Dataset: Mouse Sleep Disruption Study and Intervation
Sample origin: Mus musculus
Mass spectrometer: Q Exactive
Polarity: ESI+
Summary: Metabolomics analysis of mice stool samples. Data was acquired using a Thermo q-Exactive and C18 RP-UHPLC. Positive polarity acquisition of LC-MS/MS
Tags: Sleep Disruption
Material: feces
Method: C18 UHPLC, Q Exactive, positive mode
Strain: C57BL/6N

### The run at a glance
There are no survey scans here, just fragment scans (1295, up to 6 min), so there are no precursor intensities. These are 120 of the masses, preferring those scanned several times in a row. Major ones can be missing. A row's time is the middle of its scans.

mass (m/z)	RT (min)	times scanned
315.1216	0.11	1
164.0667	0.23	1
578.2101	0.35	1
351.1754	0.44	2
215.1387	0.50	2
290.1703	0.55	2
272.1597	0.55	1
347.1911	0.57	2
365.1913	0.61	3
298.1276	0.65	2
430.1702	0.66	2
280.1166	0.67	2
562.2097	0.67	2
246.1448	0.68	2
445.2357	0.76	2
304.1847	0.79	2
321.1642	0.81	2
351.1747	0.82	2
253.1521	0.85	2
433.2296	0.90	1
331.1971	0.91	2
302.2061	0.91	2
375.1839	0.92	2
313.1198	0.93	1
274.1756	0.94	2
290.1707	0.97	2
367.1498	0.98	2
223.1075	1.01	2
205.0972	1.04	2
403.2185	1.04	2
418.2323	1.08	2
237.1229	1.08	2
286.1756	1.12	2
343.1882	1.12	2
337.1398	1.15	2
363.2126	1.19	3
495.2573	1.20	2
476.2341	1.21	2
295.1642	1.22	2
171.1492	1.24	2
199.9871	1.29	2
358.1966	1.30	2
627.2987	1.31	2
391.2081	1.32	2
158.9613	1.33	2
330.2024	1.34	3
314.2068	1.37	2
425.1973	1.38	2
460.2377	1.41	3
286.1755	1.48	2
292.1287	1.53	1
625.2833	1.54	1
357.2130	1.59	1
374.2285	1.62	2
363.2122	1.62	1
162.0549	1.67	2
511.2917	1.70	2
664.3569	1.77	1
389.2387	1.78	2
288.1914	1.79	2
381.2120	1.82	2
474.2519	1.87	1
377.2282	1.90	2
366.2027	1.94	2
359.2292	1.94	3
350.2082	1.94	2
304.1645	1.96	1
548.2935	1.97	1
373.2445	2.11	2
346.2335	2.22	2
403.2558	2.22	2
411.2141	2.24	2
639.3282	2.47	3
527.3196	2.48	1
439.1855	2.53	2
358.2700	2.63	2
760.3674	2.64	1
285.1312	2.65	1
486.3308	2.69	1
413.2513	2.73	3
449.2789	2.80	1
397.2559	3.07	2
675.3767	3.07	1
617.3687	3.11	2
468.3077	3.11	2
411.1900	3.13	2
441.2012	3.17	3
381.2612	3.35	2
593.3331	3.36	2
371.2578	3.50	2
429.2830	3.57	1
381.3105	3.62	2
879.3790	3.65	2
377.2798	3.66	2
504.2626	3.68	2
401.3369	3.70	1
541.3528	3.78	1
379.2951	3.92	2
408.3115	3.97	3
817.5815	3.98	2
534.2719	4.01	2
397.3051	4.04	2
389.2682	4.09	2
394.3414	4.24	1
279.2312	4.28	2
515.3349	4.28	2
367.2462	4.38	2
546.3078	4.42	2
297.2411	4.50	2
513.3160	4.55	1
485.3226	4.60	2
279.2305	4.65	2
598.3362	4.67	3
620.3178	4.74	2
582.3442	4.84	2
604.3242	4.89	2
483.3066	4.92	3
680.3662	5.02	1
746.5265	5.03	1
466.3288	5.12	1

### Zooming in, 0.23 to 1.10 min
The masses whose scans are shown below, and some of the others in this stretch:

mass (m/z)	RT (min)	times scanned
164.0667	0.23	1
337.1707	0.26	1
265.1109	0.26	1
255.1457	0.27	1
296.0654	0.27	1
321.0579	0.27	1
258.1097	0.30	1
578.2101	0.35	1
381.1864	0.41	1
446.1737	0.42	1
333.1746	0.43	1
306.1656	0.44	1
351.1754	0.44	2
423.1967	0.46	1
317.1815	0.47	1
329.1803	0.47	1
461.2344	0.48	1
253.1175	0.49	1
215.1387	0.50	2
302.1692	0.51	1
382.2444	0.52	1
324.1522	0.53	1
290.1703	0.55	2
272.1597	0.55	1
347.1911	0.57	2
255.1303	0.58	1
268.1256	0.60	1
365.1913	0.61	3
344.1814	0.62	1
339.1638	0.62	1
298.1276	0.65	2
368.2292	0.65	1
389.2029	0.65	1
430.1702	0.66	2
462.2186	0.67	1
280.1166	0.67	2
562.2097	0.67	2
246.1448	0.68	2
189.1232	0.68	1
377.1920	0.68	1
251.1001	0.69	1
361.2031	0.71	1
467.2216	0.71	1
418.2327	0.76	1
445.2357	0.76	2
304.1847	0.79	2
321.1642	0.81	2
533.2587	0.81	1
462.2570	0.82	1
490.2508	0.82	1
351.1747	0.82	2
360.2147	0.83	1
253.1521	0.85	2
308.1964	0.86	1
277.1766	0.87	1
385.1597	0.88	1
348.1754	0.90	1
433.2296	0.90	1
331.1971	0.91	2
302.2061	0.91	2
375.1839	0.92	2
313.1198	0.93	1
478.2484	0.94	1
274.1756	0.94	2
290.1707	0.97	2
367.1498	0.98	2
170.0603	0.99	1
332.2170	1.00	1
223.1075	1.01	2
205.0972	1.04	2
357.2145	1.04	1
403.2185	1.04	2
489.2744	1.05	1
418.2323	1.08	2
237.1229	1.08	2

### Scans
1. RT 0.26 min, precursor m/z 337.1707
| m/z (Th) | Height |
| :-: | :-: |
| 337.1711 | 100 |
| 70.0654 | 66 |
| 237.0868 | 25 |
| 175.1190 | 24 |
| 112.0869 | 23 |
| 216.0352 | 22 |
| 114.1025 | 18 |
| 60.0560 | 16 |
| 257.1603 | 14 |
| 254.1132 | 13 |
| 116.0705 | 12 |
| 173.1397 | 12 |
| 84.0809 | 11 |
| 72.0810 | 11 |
C12H25N4O7+; most likely C12H24N4O7 as [M+H]+. No structure assigned. Confidence 0.96.
Assigned peaks: 70.0654 = C4H8N+ | 72.0810 = C4H10N+ | 84.0809 = C5H10N+ | 112.0869 = C5H10N3+ | 114.1025 = C5H12N3+ | 116.0705 = C5H10NO2+ | 173.1397 = C7H17N4O+ | 175.1190 = C6H15N4O2+ | 237.0868 = C11H13N2O4+ | 254.1132 = C11H16N3O4+ | 257.1603 = C11H21N4O3+ | 337.1711 = precursor

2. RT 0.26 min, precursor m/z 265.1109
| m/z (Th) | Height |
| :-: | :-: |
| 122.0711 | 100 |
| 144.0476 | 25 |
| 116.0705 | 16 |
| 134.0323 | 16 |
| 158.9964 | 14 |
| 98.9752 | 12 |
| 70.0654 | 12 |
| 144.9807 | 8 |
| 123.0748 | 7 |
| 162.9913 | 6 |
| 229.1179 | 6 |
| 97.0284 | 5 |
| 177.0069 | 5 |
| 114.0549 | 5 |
Ion formula C12H17N4OS+; adduct and structure open. Confidence 1.00. Class: Diazines.
Assigned peaks: 70.0654 = C4H8N+ | 122.0711 = C6H8N3+ | 144.0476 = C6H10NOS+

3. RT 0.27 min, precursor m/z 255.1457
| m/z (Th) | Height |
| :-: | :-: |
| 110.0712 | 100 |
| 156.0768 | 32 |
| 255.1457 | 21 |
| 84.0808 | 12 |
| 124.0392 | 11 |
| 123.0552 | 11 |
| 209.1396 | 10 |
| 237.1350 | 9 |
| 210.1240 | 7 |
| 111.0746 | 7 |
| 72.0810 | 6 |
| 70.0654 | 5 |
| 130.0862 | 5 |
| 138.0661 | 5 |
Tentative: histidyl-dl-valine (C11H18N4O3, [M+H]+), CC(C)C(NC(=O)C(N)Cc1c[nH]cn1)C(=O)O, or a close isomer. Compound class: Organic acids and derivatives > Carboxylic acids and derivatives.
Assigned peaks: 70.0654 = C4H8N+ | 72.0810 = C4H10N+ | 84.0808 = C5H10N+ | 110.0712 = C5H8N3+ | 130.0862 = C6H12NO2+ | 138.0661 = C6H8N3O+ | 156.0768 = C6H10N3O2+ | 209.1396 = C10H17N4O+ | 237.1350 = C11H17N4O2+ | 255.1457 = precursor

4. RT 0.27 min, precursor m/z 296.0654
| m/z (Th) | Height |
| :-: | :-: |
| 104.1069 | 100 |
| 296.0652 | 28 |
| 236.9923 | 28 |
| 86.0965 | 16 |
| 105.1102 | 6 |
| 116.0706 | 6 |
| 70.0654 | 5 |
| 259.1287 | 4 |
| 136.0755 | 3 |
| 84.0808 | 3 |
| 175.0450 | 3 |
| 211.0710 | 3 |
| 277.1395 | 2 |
Best structure, with high confidence: Glycero-3-phosphocholine, C[N+](C)(C)CCOP(=O)([O-])OCC(O)CO (C8H20NO6P, [M+K]+). Confidence 0.93. Class: Glycerophospholipids.
Candidates for C8H20NO6P [M+K]+, with the chance of each: Glycero-3-phosphocholine, C[N+](C)(C)CCOP(=O)([O-])OCC(O)CO 0.93 | none of these 0.07
Assigned peaks: 70.0654 = C4H8N+ | 86.0965 = C5H12N+ | 104.1069 = C5H14NO+ choline | 116.0706 = C5H10NO2+ | 236.9923 = C5H11KO6P+ from *CCOP(=O)([O-])OCC(O)CO | 296.0652 = precursor

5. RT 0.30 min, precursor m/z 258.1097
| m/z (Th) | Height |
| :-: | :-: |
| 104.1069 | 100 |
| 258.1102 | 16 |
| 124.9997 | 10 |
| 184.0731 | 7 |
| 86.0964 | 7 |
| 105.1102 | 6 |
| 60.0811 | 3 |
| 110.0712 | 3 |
Elutes with scan 4, and the two masses fit one molecule, C8H20NO6P, as [M+K]+ there and [M+H]+ here. Without that clue: Putatively Glycero-3-phosphocholine (C8H21NO6P, [M]+): C[N+](C)(C)CCOP(=O)(O)OCC(O)CO.
Assigned peaks: 60.0811 = C3H10N+ | 86.0964 = C5H12N+ | 104.1069 = C5H14NO+ | 124.9997 = C2H6O4P+ | 184.0731 = C5H15NO4P+ | 258.1102 = precursor

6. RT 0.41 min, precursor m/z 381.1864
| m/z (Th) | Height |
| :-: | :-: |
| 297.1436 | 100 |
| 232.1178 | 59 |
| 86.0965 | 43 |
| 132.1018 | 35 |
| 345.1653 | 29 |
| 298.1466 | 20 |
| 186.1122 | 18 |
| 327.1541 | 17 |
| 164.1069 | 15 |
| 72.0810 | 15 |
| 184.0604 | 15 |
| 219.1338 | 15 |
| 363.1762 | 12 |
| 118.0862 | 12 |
C15H29N2O9+; most likely C15H28N2O9 as [M+H]+. No structure assigned. Confidence 0.92.
Assigned peaks: 72.0810 = C4H10N+ | 86.0965 = C5H12N+ | 118.0862 = C5H12NO2+ | 132.1018 = C6H14NO2+ | 164.1069 = C10H14NO+ | 184.0604 = C8H10NO4+ | 186.1122 = C9H16NO3+ | 219.1338 = C9H19N2O4+ | 232.1178 = C10H18NO5+ | 297.1436 = C14H21N2O5+ | 327.1541 = C15H23N2O6+ | 345.1653 = C15H25N2O7+ | 363.1762 = C15H27N2O8+

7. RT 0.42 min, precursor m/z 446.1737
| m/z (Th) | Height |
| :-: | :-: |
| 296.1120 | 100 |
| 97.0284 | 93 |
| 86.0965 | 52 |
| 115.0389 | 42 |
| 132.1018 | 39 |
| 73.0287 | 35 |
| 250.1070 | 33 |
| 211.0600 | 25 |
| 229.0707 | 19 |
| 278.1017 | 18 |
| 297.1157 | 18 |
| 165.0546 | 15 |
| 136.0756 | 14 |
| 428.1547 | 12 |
Ranked ion formulas (unconfirmed): C22H28N3O5S+, score 0.22. By mass alone: 115.0389 C5H7O3+, 86.0965 C5H12N+, 73.0287 C3H5O2+. Often a marker: 86.0965 (leucine or isoleucine immonium); isomers are possible.

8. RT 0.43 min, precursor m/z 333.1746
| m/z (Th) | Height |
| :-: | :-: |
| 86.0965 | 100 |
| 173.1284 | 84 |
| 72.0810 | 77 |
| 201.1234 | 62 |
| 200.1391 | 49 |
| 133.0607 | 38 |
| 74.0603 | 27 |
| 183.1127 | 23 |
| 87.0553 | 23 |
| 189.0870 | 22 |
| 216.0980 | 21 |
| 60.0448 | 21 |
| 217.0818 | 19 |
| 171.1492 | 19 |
C13H25N4O6+; most likely C13H24N4O6 as [M+H]+. No structure assigned. Confidence 0.97.
Assigned peaks: 60.0448 = C2H6NO+ | 72.0810 = C4H10N+ | 74.0603 = C3H8NO+ | 86.0965 = C5H12N+ | 87.0553 = C3H7N2O+ | 133.0607 = C4H9N2O3+ | 171.1492 = C9H19N2O+ | 173.1284 = C8H17N2O2+ | 183.1127 = C9H15N2O2+ | 189.0870 = C7H13N2O4+ | 200.1391 = C9H18N3O2+ | 201.1234 = C9H17N2O3+ | 216.0980 = C8H14N3O4+ | 217.0818 = C8H13N2O5+

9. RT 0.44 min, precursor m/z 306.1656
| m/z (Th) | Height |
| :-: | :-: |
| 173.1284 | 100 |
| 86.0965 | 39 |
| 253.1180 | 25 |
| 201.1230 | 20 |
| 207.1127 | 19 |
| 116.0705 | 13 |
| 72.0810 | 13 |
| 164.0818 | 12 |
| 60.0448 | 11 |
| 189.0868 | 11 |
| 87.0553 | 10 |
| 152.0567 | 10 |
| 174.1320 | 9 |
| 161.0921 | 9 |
C12H24N3O6+; most likely C12H23N3O6 as [M+H]+. No structure assigned. Confidence 0.94. Class: Polypeptides.
Candidates for C12H23N3O6 [M+H]+, with the chance of each: Ser-Leu-Ser, CC(C)CC(NC(=O)C(N)CO)C(=O)NC(CO)C(=O)O 0.17 | Leu-Ser-Ser, CC(C)CC(N)C(=O)NC(CO)C(=O)NC(CO)C(=O)O 0.03 | none of these 0.80
Assigned peaks: 60.0448 = C2H6NO+ | 72.0810 = C4H10N+ | 86.0965 = C5H12N+ | 87.0553 = C3H7N2O+ | 116.0705 = C5H10NO2+ | 161.0921 = C6H13N2O3+ | 164.0818 = C8H10N3O+ | 173.1284 = C8H17N2O2+ | 189.0868 = C7H13N2O4+ | 201.1230 = C9H17N2O3+ | 207.1127 = C11H15N2O2+ | 253.1180 = C12H17N2O4+

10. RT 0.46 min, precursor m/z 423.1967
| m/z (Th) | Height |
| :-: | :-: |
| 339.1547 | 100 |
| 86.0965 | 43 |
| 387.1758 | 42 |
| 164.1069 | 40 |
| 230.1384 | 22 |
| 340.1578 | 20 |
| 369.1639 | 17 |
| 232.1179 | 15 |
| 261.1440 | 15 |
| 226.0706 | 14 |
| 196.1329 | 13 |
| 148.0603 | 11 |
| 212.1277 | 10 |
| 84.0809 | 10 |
C17H31N2O10+; most likely C17H30N2O10 as [M+H]+. No structure assigned. Confidence 0.95. Class: Carboxylic acids and derivatives.
Candidates for C17H30N2O10 [M+H]+, with the chance of each: N-Fructosyl isoleucylglutamate, CCC(C)C(NCC1(O)OCC(O)C(O)C1O)C(=O)NC(CCC(=O)O)C(=O)O 0.14 | CC(C)CC(NCC(=O)C(O)C(O)C(O)CO)C(=O)NC(CCC(=O)O)C(=O)O (in silico) 0.10 | none of these 0.76
Assigned peaks: 84.0809 = C5H10N+ | 86.0965 = C5H12N+ | 148.0603 = C5H10NO4+ | 164.1069 = C10H14NO+ | 196.1329 = C11H18NO2+ | 212.1277 = C11H18NO3+ | 226.0706 = C10H12NO5+ | 230.1384 = C11H20NO4+ | 232.1179 = C10H18NO5+ | 261.1440 = C11H21N2O5+ | 339.1547 = C16H23N2O6+ | 369.1639 = C17H25N2O7+ | 387.1758 = C17H27N2O8+

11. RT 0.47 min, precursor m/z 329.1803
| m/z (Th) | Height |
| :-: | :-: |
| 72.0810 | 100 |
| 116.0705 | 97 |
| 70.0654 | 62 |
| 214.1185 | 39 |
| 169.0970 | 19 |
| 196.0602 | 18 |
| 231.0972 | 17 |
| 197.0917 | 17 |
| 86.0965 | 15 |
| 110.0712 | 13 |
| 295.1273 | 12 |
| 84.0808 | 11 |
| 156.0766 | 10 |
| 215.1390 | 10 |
C14H25N4O5+; most likely C14H24N4O5 as [M+H]+. No structure assigned. Confidence 0.94.
Candidates for C14H24N4O5 [M+H]+, with the chance of each: Val-Asn-Pro, CC(C)C(N)C(=O)NC(CC(N)=O)C(=O)N1CCCC1C(=O)O 0.47 | none of these 0.53
Assigned peaks: 70.0654 = C4H8N+ | 72.0810 = C4H10N+ | 84.0808 = C5H10N+ | 86.0965 = C5H12N+ | 110.0712 = C5H8N3+ | 116.0705 = C5H10NO2+ | 156.0766 = C6H10N3O2+ | 169.0970 = C8H13N2O2+ | 196.0602 = C9H10NO4+ | 197.0917 = C9H13N2O3+ | 214.1185 = C9H16N3O3+ | 215.1390 = C10H19N2O3+ | 231.0972 = C9H15N2O5+

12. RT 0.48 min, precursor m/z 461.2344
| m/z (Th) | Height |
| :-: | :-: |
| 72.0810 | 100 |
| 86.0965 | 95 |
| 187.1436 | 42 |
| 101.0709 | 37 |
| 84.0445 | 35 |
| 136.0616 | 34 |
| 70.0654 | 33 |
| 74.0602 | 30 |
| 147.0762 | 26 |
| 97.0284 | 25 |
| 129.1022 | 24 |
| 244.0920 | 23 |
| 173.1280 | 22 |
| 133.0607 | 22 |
By mass alone: 147.0762 C5H11N2O3+, 101.0709 C4H9N2O+, 86.0965 C5H12N+, 84.0445 C4H6NO+, 74.0602 C3H8NO+, 72.0810 C4H10N+, 70.0654 C4H8N+. Often a marker: 86.0965 (leucine or isoleucine immonium), 84.0445 (glutamate or glutamine fragment), 70.0654 (proline immonium); isomers are possible.

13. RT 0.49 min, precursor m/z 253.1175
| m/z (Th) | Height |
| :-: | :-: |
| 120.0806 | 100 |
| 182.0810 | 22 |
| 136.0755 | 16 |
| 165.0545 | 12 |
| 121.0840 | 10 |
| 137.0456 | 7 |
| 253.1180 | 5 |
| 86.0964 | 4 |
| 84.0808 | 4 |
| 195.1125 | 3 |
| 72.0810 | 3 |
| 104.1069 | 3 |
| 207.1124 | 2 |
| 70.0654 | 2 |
Ion formula C12H17N2O4+; adduct and structure open. Confidence 1.00.
Assigned peaks: 86.0964 = C5H12N+ | 136.0755 = C8H10NO+ | 165.0545 = C9H9O3+ | 182.0810 = C9H12NO3+ | 253.1180 = precursor

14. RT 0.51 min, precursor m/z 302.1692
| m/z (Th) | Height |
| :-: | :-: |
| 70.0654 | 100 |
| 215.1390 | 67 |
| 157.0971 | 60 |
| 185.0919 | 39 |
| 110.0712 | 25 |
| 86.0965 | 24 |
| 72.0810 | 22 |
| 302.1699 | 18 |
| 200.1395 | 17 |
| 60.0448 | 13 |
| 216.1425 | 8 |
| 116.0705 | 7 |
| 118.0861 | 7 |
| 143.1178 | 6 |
C13H24N3O5+; most likely C13H23N3O5 as [M+H]+. No structure assigned. Confidence 0.95.
Candidates for C13H23N3O5 [M+H]+, with the chance of each: Ser-Pro-Val, CC(C)C(NC(=O)C1CCCN1C(=O)C(N)CO)C(=O)O 0.09 | Pro-Ser-Val, CC(C)C(NC(=O)C(CO)NC(=O)C1CCCN1)C(=O)O 0.05 | none of these 0.86
Assigned peaks: 60.0448 = C2H6NO+ | 70.0654 = C4H8N+ | 72.0810 = C4H10N+ | 86.0965 = C5H12N+ | 110.0712 = C5H8N3+ | 116.0705 = C5H10NO2+ | 118.0861 = C5H12NO2+ | 143.1178 = C7H15N2O+ | 157.0971 = C7H13N2O2+ | 185.0919 = C8H13N2O3+ | 200.1395 = C9H18N3O2+ | 215.1390 = C10H19N2O3+ | 302.1699 = precursor

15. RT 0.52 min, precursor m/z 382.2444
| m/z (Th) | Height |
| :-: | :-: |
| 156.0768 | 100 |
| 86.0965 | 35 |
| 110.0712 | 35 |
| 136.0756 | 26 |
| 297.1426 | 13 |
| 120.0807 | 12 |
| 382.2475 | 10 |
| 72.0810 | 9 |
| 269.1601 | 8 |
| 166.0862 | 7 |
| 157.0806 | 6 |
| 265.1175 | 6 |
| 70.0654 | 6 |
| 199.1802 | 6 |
[M+H]+ of C18H31N5O4; a weak lead is CCC(C)C(NC(=O)C(N)CC(C)C)C(=O)NC(Cc1cnc[nH]1)C(=O)O or something close to it. Confidence 0.52.
Assigned peaks: 70.0654 = C4H8N+ | 72.0810 = C4H10N+ | 86.0965 = C5H12N+ | 110.0712 = C5H8N3+ | 136.0756 = C8H10NO+ | 156.0768 = C6H10N3O2+ | 166.0862 = C9H12NO2+ | 199.1802 = C11H23N2O+ | 265.1175 = C13H17N2O4+ | 269.1601 = C12H21N4O3+ | 297.1426 = C12H19N5O4+• | 382.2475 = precursor

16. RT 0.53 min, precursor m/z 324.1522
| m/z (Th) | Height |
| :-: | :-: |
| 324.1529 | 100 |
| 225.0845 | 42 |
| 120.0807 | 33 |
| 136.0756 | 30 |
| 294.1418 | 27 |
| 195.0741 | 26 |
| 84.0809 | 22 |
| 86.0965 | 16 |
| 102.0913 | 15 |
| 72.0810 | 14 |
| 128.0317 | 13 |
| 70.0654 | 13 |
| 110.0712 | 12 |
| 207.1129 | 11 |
Comes out with scan 14, and together they fit one molecule, C13H23N3O5, as [M+H]+ there and [M+Na]+ here. The ion is then C13H23N3NaO5+.
Assigned peaks: 70.0654 = C4H8N+ | 72.0810 = C4H10N+ | 84.0809 = C5H10N+ | 86.0965 = C5H12N+ | 102.0913 = C5H12NO+ | 110.0712 = C5H8N3+ | 128.0317 = C3H7NNaO3+ | 136.0756 = C8H10NO+ | 195.0741 = C7H12N2NaO3+ | 207.1129 = C11H15N2O2+ | 225.0845 = C8H14N2NaO4+ | 294.1418 = C12H21N3NaO4+ | 324.1529 = precursor

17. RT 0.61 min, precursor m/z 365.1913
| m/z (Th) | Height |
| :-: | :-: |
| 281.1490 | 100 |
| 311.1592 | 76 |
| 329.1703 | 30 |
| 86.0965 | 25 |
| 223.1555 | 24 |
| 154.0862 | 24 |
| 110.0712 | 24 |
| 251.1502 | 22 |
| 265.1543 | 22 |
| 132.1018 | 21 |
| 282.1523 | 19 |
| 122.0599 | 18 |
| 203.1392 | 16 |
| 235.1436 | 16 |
C15H29N2O8+; most likely C15H28N2O8 as [M+H]+. No structure assigned. Confidence 0.92. Class: Carboxylic acids and derivatives.
Assigned peaks: 86.0965 = C5H12N+ | 122.0599 = C7H8NO+ | 132.1018 = C6H14NO2+ | 154.0862 = C8H12NO2+ | 203.1392 = C9H19N2O3+ | 223.1555 = C13H21NO2+• | 235.1436 = C13H19N2O2+ | 251.1502 = C11H23O6+ | 265.1543 = C14H21N2O3+ | 281.1490 = C14H21N2O4+ | 311.1592 = C15H23N2O5+ | 329.1703 = C15H25N2O6+

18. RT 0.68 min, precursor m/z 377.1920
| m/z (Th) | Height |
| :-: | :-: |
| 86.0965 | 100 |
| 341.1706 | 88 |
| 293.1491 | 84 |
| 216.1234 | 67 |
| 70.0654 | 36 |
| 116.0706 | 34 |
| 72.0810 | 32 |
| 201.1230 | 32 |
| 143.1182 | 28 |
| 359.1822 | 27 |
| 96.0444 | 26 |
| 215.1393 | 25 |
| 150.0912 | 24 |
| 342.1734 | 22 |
C16H29N2O8+; most likely C16H28N2O8 as [M+H]+. No structure assigned. Confidence 0.93.
Assigned peaks: 70.0654 = C4H8N+ | 72.0810 = C4H10N+ | 86.0965 = C5H12N+ | 96.0444 = C5H6NO+ | 116.0706 = C5H10NO2+ | 143.1182 = C7H15N2O+ | 150.0912 = C9H12NO+ | 201.1230 = C9H17N2O3+ | 215.1393 = C10H19N2O3+ | 216.1234 = C10H18NO4+ | 293.1491 = C15H21N2O4+ | 341.1706 = C16H25N2O6+ | 359.1822 = C16H27N2O7+

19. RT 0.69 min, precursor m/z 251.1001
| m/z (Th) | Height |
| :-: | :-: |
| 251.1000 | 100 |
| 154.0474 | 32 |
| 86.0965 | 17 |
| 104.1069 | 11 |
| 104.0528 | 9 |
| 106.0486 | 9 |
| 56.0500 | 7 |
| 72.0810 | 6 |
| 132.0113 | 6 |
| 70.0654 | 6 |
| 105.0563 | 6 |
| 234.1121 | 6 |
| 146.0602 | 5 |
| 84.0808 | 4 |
C10H16N2NaO4+; most likely C10H16N2O4 as [M+Na]+. No structure assigned. Confidence 0.94. Class: Carboxylic acids and derivatives.
Assigned peaks: 56.0500 = C3H6N+ | 70.0654 = C4H8N+ | 72.0810 = C4H10N+ | 84.0808 = C5H10N+ | 86.0965 = C5H12N+ | 104.1069 = C5H14NO+ | 105.0563 = C7H7N+• | 146.0602 = C9H8NO+ | 154.0474 = C5H9NNaO3+ | 251.1000 = precursor

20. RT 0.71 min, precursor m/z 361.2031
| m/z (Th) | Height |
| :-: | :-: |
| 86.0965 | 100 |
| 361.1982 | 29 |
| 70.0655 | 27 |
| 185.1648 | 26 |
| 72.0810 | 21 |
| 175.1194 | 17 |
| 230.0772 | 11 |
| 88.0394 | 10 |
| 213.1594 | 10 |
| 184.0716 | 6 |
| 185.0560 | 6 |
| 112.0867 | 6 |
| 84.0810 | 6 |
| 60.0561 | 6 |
By mass alone: 112.0867 C5H10N3+, 88.0394 C3H6NO2+, 86.0965 C5H12N+, 84.0810 C5H10N+, 72.0810 C4H10N+, 70.0655 C4H8N+. Often a marker: 70.0655 (proline immonium); isomers are possible.

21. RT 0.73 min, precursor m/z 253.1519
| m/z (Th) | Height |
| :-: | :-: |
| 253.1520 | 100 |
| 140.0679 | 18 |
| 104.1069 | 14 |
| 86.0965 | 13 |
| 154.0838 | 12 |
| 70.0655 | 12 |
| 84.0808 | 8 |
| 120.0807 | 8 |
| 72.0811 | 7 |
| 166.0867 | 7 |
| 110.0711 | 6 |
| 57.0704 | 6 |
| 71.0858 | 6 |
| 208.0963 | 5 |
C11H22N2NaO3+; most likely C11H22N2O3 as [M+Na]+. No structure assigned. Confidence 0.96. Class: Carboxylic acids and derivatives.
Assigned peaks: 57.0704 = C4H9+ | 70.0655 = C4H8N+ | 71.0858 = C5H11+ | 72.0811 = C4H10N+ | 84.0808 = C5H10N+ | 86.0965 = C5H12N+ | 104.1069 = C5H14NO+ | 140.0679 = C5H11NNaO2+ | 154.0838 = C6H13NNaO2+ | 166.0867 = C9H12NO2+ | 253.1520 = precursor

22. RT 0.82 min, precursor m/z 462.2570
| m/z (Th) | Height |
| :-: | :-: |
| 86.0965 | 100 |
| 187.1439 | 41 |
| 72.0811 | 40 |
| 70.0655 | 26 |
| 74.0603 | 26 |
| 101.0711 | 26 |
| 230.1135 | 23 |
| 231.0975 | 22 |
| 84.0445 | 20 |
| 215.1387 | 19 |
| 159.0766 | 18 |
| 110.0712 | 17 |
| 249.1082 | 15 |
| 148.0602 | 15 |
Ion formula probably C19H36N5O8+. Another ion of the same compound would help confirm this. Confidence 0.61.
Assigned peaks: 70.0655 = C4H8N+ | 72.0811 = C4H10N+ | 74.0603 = C3H8NO+ | 84.0445 = C4H6NO+ | 86.0965 = C5H12N+ | 101.0711 = C4H9N2O+ | 110.0712 = C5H8N3+ | 148.0602 = C5H10NO4+ | 159.0766 = C6H11N2O3+ | 187.1439 = C9H19N2O2+ | 215.1387 = C10H19N2O3+ | 230.1135 = C9H16N3O4+ | 231.0975 = C9H15N2O5+ | 249.1082 = C9H17N2O6+

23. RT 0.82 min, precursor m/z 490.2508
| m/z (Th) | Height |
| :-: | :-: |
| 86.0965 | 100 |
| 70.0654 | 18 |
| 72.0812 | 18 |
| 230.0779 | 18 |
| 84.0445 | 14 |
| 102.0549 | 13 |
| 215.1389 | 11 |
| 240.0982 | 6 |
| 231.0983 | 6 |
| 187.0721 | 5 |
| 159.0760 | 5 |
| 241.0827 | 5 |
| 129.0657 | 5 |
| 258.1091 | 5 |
Ion formula C20H36N5O9+; adduct and structure open. A better scan would help confirm this. Confidence 0.91.
Assigned peaks: 70.0654 = C4H8N+ | 72.0812 = C4H10N+ | 84.0445 = C4H6NO+ | 86.0965 = C5H12N+ | 102.0549 = C4H8NO2+ | 129.0657 = C5H9N2O2+ | 159.0760 = C6H11N2O3+ | 187.0721 = C7H11N2O4+ | 215.1389 = C10H19N2O3+ | 230.0779 = C8H12N3O5+ | 231.0983 = C9H15N2O5+ | 240.0982 = C10H14N3O4+ | 241.0827 = C10H13N2O5+ | 258.1091 = C10H16N3O5+

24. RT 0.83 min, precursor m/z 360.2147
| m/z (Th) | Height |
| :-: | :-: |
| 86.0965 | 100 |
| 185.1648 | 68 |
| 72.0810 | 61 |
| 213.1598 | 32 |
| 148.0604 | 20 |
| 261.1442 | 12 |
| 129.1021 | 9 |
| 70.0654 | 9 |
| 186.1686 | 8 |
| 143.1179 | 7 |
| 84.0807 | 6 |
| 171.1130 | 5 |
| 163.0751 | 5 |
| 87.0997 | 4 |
[M+H]+ of C16H29N3O6; a weak lead is Leu-Val-Glu, CC(C)CC(N)C(=O)NC(C(=O)NC(CCC(=O)O)C(=O)O)C(C)C or something close to it. Confidence 0.50. Class: Polypeptides.
Candidates for C16H29N3O6 [M+H]+, with the chance of each: Leu-Val-Glu, CC(C)CC(N)C(=O)NC(C(=O)NC(CCC(=O)O)C(=O)O)C(C)C 0.08 | Val-Leu-Glu, CC(C)CC(NC(=O)C(N)C(C)C)C(=O)NC(CCC(=O)O)C(=O)O 0.06 | none of these 0.86
Assigned peaks: 70.0654 = C4H8N+ | 72.0810 = C4H10N+ | 84.0807 = C5H10N+ | 86.0965 = C5H12N+ | 129.1021 = C6H13N2O+ | 143.1179 = C7H15N2O+ | 148.0604 = C5H10NO4+ | 163.0751 = C10H11O2+ | 171.1130 = C8H15N2O2+ | 185.1648 = C10H21N2O+ | 213.1598 = C11H21N2O2+ | 261.1442 = C11H21N2O5+

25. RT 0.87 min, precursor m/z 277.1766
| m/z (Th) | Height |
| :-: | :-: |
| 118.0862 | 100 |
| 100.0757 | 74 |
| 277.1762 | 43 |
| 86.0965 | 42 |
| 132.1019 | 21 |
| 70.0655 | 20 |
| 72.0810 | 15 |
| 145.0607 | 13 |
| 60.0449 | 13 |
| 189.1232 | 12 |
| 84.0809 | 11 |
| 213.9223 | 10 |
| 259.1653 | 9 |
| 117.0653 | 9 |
C12H25N2O5+; most likely C12H24N2O5 as [M+H]+. No structure assigned. Confidence 0.98. Class: Carboxylic acids and derivatives.
Assigned peaks: 60.0449 = C2H6NO+ | 70.0655 = C4H8N+ | 72.0810 = C4H10N+ | 84.0809 = C5H10N+ | 86.0965 = C5H12N+ | 100.0757 = C5H10NO+ | 117.0653 = C4H9N2O2+ | 118.0862 = C5H12NO2+ | 132.1019 = C6H14NO2+ | 145.0607 = C5H9N2O3+ | 189.1232 = C8H17N2O3+ | 259.1653 = C12H23N2O4+ | 277.1762 = precursor

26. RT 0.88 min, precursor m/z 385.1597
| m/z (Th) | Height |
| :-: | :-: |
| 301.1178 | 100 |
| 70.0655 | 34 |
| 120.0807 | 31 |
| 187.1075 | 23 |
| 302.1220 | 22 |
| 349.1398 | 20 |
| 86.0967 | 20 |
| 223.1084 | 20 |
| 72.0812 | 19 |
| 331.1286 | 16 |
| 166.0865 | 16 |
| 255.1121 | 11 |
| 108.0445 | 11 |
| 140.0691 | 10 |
C17H25N2O8+; most likely C17H24N2O8 as [M+H]+. No structure assigned. Confidence 0.94. Class: Carboxylic acids and derivatives.
Candidates for C17H24N2O8 [M+H]+, with the chance of each: O=C(CNCC(=O)C(O)C(O)C(O)CO)NC(Cc1ccccc1)C(=O)O (in silico) 0.09 | O=C(CNCC1(O)OC(CO)C(O)C1O)NC(Cc1ccccc1)C(=O)O (in silico) 0.06 | none of these 0.85
Assigned peaks: 70.0655 = C4H8N+ | 72.0812 = C4H10N+ | 86.0967 = C5H12N+ | 108.0445 = C6H6NO+ | 166.0865 = C9H12NO2+ | 187.1075 = C8H15N2O3+ | 223.1084 = C11H15N2O3+ | 255.1121 = C15H15N2O2+ | 301.1178 = C16H17N2O4+ | 331.1286 = C17H19N2O5+ | 349.1398 = C17H21N2O6+

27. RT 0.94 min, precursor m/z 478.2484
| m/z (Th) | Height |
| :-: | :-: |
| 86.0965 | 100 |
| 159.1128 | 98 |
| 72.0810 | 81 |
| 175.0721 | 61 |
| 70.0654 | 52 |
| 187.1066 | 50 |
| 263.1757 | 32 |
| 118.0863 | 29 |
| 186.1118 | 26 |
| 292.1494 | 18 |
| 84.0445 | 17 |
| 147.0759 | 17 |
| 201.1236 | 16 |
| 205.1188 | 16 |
Ion formula probably C19H36N5O9+. Another ion of the same compound would help confirm this. Confidence 0.72.
Assigned peaks: 70.0654 = C4H8N+ | 72.0810 = C4H10N+ | 84.0445 = C4H6NO+ | 86.0965 = C5H12N+ | 118.0863 = C5H12NO2+ | 147.0759 = C5H11N2O3+ | 159.1128 = C7H15N2O2+ | 175.0721 = C6H11N2O4+ | 186.1118 = C9H16NO3+ | 201.1236 = C9H17N2O3+ | 205.1188 = C8H17N2O4+ | 263.1757 = C15H23N2O2+ | 292.1494 = C11H22N3O6+

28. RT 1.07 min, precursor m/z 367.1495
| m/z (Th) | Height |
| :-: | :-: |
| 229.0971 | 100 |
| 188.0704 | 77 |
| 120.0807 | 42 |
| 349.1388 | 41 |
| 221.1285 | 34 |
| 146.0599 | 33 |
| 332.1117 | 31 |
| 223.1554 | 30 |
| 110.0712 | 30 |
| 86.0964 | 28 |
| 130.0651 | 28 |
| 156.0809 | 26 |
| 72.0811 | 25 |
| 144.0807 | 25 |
C17H23N2O7+; most likely C17H22N2O7 as [M+H]+. No structure assigned. Confidence 0.99.
Candidates for C17H22N2O7 [M+H]+, with the chance of each: 1-beta-D-Glucopyranosyl-L-tryptophan, NC(Cc1cn(C2OC(CO)C(O)C(O)C2O)c2ccccc12)C(=O)O 0.09 | Tryptophan 2-C-mannoside, NC(Cc1c(C2OC(CO)C(O)C(O)C2O)[nH]c2ccccc12)C(=O)O 0.06 | none of these 0.85
Assigned peaks: 72.0811 = C4H10N+ | 86.0964 = C5H12N+ | 130.0651 = C9H8N+ | 144.0807 = C10H10N+ | 146.0599 = C9H8NO+ | 156.0809 = C11H10N+ | 188.0704 = C11H10NO2+ | 221.1285 = C12H17N2O2+ | 223.1554 = C13H21NO2+• | 229.0971 = C13H13N2O2+ | 332.1117 = C17H18NO6+ | 349.1388 = C17H21N2O6+

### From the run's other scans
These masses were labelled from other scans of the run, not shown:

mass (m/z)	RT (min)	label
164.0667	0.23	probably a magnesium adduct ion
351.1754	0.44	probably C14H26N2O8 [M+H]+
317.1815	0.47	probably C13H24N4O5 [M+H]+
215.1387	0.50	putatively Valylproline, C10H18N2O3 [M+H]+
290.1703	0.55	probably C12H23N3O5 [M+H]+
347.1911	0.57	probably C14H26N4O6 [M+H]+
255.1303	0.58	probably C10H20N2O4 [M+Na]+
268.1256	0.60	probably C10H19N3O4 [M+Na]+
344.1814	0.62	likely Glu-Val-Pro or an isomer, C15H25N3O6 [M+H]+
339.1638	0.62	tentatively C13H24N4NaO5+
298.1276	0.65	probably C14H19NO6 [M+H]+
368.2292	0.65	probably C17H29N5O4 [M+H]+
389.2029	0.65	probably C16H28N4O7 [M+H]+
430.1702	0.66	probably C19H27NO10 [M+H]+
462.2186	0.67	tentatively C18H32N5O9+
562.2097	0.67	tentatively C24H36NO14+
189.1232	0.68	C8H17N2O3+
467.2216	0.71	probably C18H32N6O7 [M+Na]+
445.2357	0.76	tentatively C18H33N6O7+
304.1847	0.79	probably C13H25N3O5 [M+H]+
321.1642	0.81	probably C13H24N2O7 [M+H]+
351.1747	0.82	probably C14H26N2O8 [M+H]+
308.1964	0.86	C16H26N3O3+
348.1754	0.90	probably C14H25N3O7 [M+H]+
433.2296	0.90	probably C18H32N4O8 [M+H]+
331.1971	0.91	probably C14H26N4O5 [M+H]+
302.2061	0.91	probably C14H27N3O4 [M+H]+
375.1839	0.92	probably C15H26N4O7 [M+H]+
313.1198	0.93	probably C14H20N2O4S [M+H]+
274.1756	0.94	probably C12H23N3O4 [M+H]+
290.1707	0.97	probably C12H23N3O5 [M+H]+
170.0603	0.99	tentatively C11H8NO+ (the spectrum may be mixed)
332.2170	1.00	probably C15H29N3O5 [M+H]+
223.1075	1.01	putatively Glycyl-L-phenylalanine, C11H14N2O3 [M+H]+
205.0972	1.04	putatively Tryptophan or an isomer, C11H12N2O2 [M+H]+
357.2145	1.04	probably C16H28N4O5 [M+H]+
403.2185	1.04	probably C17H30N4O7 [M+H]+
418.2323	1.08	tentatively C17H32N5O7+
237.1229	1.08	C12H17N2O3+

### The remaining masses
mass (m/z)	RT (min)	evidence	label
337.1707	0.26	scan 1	probably C12H24N4O7 [M+H]+
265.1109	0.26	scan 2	C12H17N4OS+
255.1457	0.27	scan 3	tentatively histidyl-dl-valine or an isomer, C11H18N4O3 [M+H]+
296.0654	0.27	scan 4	Glycero-3-phosphocholine, C8H20NO6P [M+K]+
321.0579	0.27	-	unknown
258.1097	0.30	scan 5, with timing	putatively Glycero-3-phosphocholine, C8H21NO6P [M]+, though it may just be [M+H]+ of the molecule that gives 296.0654 (Glycero-3-phosphocholine)
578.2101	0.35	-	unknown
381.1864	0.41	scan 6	probably C15H28N2O9 [M+H]+
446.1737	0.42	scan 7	unknown
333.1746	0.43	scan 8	probably C13H24N4O6 [M+H]+
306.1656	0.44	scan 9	probably C12H23N3O6 [M+H]+
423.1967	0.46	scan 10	probably C17H30N2O10 [M+H]+
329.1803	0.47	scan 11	probably C14H24N4O5 [M+H]+
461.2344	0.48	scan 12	unknown
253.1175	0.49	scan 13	C12H17N2O4+
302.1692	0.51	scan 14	probably C13H23N3O5 [M+H]+
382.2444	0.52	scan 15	tentatively CCC(C)C(NC(=O)C(N)CC(C)C)C(=O)NC(Cc1cnc[nH]1)C(=O)O or an isomer, C18H31N5O4 [M+H]+
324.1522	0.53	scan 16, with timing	probably [M+Na]+ of the molecule that gives 302.1692 (C13H23N3O5)
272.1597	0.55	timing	probably [M+H-H2O]+ of the molecule that gives 290.1703 (C12H23N3O5)
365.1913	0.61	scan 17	probably C15H28N2O8 [M+H]+
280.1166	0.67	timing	probably [M+H-H2O]+ of the molecule that gives 298.1276 (C14H19NO6)
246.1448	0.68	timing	probably [M+NH4]+ of the molecule that gives 251.1001 (C10H16N2O4)
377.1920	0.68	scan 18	probably C16H28N2O8 [M+H]+
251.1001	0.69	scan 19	probably C10H16N2O4 [M+Na]+
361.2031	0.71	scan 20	unknown
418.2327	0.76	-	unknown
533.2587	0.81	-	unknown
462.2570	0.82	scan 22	tentatively C19H36N5O8+
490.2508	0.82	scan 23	probably C20H36N5O9+
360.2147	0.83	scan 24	tentatively Leu-Val-Glu or an isomer, C16H29N3O6 [M+H]+
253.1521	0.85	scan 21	probably C11H22N2O3 [M+Na]+
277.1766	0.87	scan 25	probably C12H24N2O5 [M+H]+
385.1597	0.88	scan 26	probably C17H24N2O8 [M+H]+
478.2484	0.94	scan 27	tentatively C19H36N5O9+
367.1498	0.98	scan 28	probably C17H22N2O7 [M+H]+
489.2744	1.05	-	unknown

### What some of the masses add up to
- At 0.51 min, 2 masses probably come from one molecule, C13H23N3O5: 302.1692 [M+H]+ and 324.1522 [M+Na]+.
- At 0.55 min, 2 masses probably come from one molecule, C12H23N3O5: 290.1703 [M+H]+ and 272.1597 [M+H-H2O]+.
- At 0.65 min, 2 masses probably come from one molecule, C14H19NO6: 298.1276 [M+H]+ and 280.1166 [M+H-H2O]+.
- At 0.69 min, 2 masses probably come from one molecule, C10H16N2O4: 251.1001 [M+Na]+ and 246.1448 [M+NH4]+.